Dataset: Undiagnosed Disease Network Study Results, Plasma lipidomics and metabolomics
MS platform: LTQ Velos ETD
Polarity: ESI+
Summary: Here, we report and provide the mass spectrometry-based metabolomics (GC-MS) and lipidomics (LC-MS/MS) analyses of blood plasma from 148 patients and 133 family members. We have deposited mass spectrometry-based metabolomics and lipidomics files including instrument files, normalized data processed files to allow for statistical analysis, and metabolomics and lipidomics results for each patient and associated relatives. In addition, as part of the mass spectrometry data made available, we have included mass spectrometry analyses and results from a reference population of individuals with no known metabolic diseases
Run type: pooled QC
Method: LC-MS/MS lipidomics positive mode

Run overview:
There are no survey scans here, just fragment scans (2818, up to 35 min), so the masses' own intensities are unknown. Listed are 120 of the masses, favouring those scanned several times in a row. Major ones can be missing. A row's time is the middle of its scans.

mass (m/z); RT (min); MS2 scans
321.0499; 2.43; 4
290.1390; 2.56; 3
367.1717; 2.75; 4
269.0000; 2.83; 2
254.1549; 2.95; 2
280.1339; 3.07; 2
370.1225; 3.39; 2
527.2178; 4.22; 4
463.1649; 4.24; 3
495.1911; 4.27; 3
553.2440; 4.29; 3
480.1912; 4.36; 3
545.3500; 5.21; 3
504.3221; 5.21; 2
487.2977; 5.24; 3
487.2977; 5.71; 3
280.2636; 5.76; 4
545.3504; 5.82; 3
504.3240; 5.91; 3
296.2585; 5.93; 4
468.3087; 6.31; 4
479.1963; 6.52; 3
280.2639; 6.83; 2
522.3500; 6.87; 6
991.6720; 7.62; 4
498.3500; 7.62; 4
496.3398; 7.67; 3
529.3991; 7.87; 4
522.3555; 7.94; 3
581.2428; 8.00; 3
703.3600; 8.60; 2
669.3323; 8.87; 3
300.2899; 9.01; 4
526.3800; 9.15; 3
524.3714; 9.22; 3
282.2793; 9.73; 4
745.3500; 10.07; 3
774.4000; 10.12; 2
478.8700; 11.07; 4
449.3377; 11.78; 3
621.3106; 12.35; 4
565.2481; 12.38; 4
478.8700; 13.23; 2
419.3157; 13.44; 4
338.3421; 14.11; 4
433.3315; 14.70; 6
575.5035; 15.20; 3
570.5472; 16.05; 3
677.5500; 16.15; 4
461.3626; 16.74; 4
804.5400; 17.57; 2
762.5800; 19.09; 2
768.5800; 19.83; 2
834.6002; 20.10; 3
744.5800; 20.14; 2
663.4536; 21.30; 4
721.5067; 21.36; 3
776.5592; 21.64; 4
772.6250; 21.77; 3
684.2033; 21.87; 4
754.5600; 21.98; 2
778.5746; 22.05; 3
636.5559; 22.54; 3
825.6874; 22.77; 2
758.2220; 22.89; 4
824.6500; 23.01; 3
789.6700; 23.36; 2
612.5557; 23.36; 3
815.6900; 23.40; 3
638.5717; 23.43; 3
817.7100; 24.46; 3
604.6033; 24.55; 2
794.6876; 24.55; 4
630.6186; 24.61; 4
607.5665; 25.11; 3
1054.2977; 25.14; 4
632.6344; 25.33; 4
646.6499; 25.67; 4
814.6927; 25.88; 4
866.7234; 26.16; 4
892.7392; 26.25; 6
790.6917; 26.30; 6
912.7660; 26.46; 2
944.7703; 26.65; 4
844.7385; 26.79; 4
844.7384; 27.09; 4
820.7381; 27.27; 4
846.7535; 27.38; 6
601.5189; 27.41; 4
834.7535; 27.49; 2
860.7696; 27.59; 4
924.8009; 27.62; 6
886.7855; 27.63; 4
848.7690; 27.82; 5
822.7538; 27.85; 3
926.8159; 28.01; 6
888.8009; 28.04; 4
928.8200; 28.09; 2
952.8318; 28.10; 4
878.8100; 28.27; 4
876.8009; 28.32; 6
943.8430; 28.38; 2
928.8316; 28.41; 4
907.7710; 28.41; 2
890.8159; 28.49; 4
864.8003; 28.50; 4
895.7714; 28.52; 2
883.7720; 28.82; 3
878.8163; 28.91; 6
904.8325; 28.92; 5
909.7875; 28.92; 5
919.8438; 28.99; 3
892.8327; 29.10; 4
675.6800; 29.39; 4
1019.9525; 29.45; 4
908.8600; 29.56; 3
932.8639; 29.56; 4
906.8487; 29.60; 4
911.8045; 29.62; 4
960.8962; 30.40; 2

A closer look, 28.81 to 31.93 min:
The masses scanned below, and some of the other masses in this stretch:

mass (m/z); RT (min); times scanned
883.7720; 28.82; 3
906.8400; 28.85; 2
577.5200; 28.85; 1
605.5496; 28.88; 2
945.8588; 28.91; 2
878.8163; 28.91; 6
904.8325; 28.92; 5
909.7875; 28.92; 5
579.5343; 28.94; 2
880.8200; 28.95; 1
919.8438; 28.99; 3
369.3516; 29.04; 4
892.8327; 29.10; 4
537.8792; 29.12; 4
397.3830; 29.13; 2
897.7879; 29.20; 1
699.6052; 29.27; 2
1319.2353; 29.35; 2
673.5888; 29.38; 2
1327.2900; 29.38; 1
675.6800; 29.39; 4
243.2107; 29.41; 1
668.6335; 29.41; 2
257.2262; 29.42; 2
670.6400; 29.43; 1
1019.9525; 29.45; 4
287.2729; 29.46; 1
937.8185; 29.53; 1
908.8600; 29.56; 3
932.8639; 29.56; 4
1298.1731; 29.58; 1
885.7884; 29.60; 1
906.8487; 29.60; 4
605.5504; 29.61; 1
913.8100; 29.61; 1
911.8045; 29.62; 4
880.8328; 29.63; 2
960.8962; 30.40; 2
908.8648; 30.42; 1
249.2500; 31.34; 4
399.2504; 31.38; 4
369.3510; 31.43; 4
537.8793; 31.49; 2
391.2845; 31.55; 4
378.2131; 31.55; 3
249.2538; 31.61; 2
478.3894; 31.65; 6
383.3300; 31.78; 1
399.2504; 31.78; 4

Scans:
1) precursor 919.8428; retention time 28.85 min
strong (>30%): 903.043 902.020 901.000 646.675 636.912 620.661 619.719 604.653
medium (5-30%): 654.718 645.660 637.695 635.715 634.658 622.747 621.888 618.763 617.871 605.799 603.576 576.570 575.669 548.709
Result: Tentative composition C57H111N2O6+. Another ion of the same compound would help confirm this.

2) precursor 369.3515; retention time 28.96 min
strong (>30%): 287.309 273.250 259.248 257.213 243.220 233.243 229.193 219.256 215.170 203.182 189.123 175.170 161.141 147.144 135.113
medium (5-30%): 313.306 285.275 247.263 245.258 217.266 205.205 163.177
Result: Tentative composition C27H45+. This scan alone may not settle the call. Much of the strong signal is not assigned to this ion.

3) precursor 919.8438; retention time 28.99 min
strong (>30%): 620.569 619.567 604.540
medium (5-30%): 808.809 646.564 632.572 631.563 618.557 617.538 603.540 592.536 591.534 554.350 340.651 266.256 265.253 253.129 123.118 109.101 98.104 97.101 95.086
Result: The ion is C57H111N2O6+. Another ion of the same compound would help confirm this. Confidence 0.94.
Assigned peaks:
- 808.809: C52H106NO4+
- 631.563: C36H75N2O6+
- 619.567: C40H75O4+
- 265.253: C18H33O+
- 123.118: C9H15+
- 109.101: C8H13+
- 97.101: C7H13+
- 95.086: C7H11+

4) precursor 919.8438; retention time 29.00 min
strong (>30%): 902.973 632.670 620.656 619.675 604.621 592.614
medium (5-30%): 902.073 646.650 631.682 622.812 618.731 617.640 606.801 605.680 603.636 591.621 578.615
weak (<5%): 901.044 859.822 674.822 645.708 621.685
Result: Tentative composition C57H111N2O6+. Another ion of the same compound would help confirm this. Confidence 0.85.
Assigned peaks:
- 859.822: C55H107N2O4+
- 646.650: C43H84NO2+
- 632.670: C43H86NO+
- 619.675: C43H87O+
- 591.621: C39H79N2O+

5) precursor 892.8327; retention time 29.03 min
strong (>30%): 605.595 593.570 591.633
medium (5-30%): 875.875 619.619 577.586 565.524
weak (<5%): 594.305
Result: Tentative composition C56H110NO6+. This scan alone may not settle the call.

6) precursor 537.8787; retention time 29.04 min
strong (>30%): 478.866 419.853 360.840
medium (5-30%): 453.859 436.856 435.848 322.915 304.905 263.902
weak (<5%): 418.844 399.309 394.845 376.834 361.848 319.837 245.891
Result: Reads as inorganic or metal-containing ion. Confidence 0.80.

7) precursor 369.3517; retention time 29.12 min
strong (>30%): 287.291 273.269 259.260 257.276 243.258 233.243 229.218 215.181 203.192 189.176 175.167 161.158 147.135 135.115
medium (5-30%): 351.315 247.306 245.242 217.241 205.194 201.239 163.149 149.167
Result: The ion is C27H45+. This scan alone may not settle the call. Much of the strong signal is not assigned to this ion.

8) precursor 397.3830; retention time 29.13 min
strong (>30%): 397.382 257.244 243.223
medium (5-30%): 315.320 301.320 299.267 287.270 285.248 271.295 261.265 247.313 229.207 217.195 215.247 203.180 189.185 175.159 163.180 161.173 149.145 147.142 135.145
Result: Tentative composition C29H49+. This scan alone may not settle the call. Much of the strong signal is not assigned to this ion.

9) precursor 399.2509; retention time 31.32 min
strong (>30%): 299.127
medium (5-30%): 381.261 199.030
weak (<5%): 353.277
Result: The ion is C18H40O7P+. This scan alone may not settle the call.

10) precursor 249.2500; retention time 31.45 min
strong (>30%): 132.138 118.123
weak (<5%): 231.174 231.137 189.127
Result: No annotation.

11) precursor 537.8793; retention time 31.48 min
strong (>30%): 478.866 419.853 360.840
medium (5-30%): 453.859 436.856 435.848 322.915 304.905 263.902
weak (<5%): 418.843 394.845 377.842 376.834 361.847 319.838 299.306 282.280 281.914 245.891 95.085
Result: Reads as inorganic or metal-containing ion. Confidence 0.80.

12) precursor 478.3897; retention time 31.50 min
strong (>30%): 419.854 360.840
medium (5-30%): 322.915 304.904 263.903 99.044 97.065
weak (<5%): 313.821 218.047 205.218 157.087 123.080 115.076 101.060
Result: Tentative composition C29H52NO4+. This scan alone may not settle the call. Much of the strong signal is not assigned to this ion.

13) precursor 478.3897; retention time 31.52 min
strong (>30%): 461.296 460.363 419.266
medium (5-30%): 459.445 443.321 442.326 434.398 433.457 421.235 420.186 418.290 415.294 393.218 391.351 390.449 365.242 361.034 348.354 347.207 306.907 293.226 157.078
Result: Tentative composition C29H52NO4+. This scan alone may not settle the call.

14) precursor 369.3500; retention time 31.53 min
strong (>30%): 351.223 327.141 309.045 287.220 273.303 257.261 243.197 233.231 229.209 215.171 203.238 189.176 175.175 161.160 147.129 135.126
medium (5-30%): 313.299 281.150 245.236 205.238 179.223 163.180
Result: Tentative composition C27H45+. This scan alone may not settle the call.

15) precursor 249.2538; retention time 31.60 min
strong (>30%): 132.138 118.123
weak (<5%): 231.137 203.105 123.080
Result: Low-mass fragments fit 132.138 C7H18NO+, 118.123 C6H16NO+.

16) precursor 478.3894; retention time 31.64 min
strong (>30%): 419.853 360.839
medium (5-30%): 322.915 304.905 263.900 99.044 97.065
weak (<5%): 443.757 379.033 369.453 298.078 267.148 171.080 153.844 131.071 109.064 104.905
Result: Tentative composition C29H52NO4+. This scan alone may not settle the call. Much of the strong signal is not assigned to this ion.

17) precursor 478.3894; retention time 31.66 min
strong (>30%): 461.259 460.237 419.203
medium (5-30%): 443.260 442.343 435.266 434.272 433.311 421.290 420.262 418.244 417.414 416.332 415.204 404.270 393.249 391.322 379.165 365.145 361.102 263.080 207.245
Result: Tentative composition C29H52NO4+. This scan alone may not settle the call.

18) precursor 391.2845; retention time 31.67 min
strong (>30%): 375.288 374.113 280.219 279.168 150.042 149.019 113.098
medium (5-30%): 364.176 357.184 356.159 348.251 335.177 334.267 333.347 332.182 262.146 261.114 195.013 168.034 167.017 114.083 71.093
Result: Tentative composition C24H39O4+.

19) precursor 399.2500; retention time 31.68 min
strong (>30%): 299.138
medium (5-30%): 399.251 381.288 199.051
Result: The ion is C18H40O7P+. This scan alone may not settle the call. Much of the strong signal is not assigned to this ion.

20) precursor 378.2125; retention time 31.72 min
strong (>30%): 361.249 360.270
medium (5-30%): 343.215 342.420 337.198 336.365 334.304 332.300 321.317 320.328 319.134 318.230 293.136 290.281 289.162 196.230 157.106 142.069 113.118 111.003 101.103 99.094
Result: Tentative composition C17H32NO8+. This scan alone may not settle the call.

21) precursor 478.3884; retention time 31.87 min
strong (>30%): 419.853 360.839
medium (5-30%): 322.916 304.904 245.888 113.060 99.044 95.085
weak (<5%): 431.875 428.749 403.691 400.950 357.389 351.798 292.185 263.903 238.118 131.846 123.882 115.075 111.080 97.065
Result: Tentative composition C29H52NO4+. This scan alone may not settle the call. Much of the strong signal is not assigned to this ion.

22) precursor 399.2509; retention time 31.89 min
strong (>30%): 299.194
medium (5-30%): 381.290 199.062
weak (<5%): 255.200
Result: Tentative composition C18H40O7P+. This scan alone may not settle the call. Much of the strong signal is not assigned to this ion.

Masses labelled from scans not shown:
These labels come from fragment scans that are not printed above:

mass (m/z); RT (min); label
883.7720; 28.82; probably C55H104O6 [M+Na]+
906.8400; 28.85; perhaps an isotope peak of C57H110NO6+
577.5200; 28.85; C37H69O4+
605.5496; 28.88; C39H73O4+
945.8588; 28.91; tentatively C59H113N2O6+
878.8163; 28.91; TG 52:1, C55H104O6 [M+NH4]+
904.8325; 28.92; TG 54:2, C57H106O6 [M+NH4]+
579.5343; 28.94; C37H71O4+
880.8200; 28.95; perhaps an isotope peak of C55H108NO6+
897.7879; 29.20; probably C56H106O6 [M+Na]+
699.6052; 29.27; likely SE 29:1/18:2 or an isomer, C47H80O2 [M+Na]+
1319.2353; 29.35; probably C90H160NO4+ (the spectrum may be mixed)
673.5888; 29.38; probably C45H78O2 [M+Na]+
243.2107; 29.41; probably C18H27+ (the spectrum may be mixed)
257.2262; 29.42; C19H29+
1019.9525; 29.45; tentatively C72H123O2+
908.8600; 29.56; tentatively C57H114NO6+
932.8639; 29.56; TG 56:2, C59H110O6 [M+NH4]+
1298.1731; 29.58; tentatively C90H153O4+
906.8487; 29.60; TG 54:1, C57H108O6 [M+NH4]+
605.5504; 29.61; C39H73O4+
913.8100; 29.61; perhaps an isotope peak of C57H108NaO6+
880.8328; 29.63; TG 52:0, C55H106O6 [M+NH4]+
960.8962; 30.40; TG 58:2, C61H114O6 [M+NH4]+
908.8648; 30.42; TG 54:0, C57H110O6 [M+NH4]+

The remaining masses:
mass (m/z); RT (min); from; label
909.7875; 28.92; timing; probably [M+Na]+ of the molecule that gives 904.8325 (TG 54:2)
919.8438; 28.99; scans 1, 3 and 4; tentatively C57H111N2O6+
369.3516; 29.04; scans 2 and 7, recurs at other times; tentatively C27H45+ (the spectrum may be mixed) (perhaps background, or a peak's tail)
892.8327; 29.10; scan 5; tentatively C56H110NO6+
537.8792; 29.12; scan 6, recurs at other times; probably an inorganic or metal-containing ion (perhaps background, or a peak's tail)
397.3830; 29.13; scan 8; tentatively C29H49+ (the spectrum may be mixed)
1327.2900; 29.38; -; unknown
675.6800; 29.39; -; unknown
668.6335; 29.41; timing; probably [M+NH4]+ of the molecule that gives 673.5888 (C45H78O2)
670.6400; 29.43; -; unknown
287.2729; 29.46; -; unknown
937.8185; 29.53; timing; probably [M+Na]+ of the molecule that gives 932.8639 (TG 56:2)
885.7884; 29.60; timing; probably [M+Na]+ of the molecule that gives 880.8328 (TG 52:0)
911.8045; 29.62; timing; probably [M+Na]+ of the molecule that gives 906.8487 (TG 54:1)
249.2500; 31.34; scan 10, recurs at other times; unknown (perhaps background, or a peak's tail)
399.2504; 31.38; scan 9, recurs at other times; probably C18H40O7P+ (perhaps background, or a peak's tail)
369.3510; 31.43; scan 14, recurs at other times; tentatively C27H45+ (perhaps background, or a peak's tail)
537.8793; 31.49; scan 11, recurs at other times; probably an inorganic or metal-containing ion (perhaps background, or a peak's tail)
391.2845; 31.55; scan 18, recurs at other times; tentatively C24H39O4+ (perhaps background, or a peak's tail)
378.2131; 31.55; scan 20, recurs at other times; tentatively C17H32NO8+ (perhaps background, or a peak's tail)
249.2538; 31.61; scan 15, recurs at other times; unknown (perhaps background, or a peak's tail)
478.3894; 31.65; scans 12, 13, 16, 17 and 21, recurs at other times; tentatively C29H52NO4+ (the spectrum may be mixed) (perhaps background, or a peak's tail)
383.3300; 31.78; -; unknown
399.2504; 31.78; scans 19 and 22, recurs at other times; probably C18H40O7P+ (the spectrum may be mixed) (perhaps background, or a peak's tail)

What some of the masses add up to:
- At 28.92 min, 2 masses probably come from one molecule, TG 54:2 (C57H106O6): 904.8325 [M+NH4]+ and 909.7875 [M+Na]+.
- At 29.38 min, 2 masses probably come from one molecule, C45H78O2: 673.5888 [M+Na]+ and 668.6335 [M+NH4]+.
- At 29.56 min, 2 masses probably come from one molecule, TG 56:2 (C59H110O6): 932.8639 [M+NH4]+ and 937.8185 [M+Na]+.
- At 29.60 min, 2 masses probably come from one molecule, TG 54:1 (C57H108O6): 906.8487 [M+NH4]+ and 911.8045 [M+Na]+.
- At 29.63 min, 2 masses probably come from one molecule, TG 52:0 (C55H106O6): 880.8328 [M+NH4]+ and 885.7884 [M+Na]+.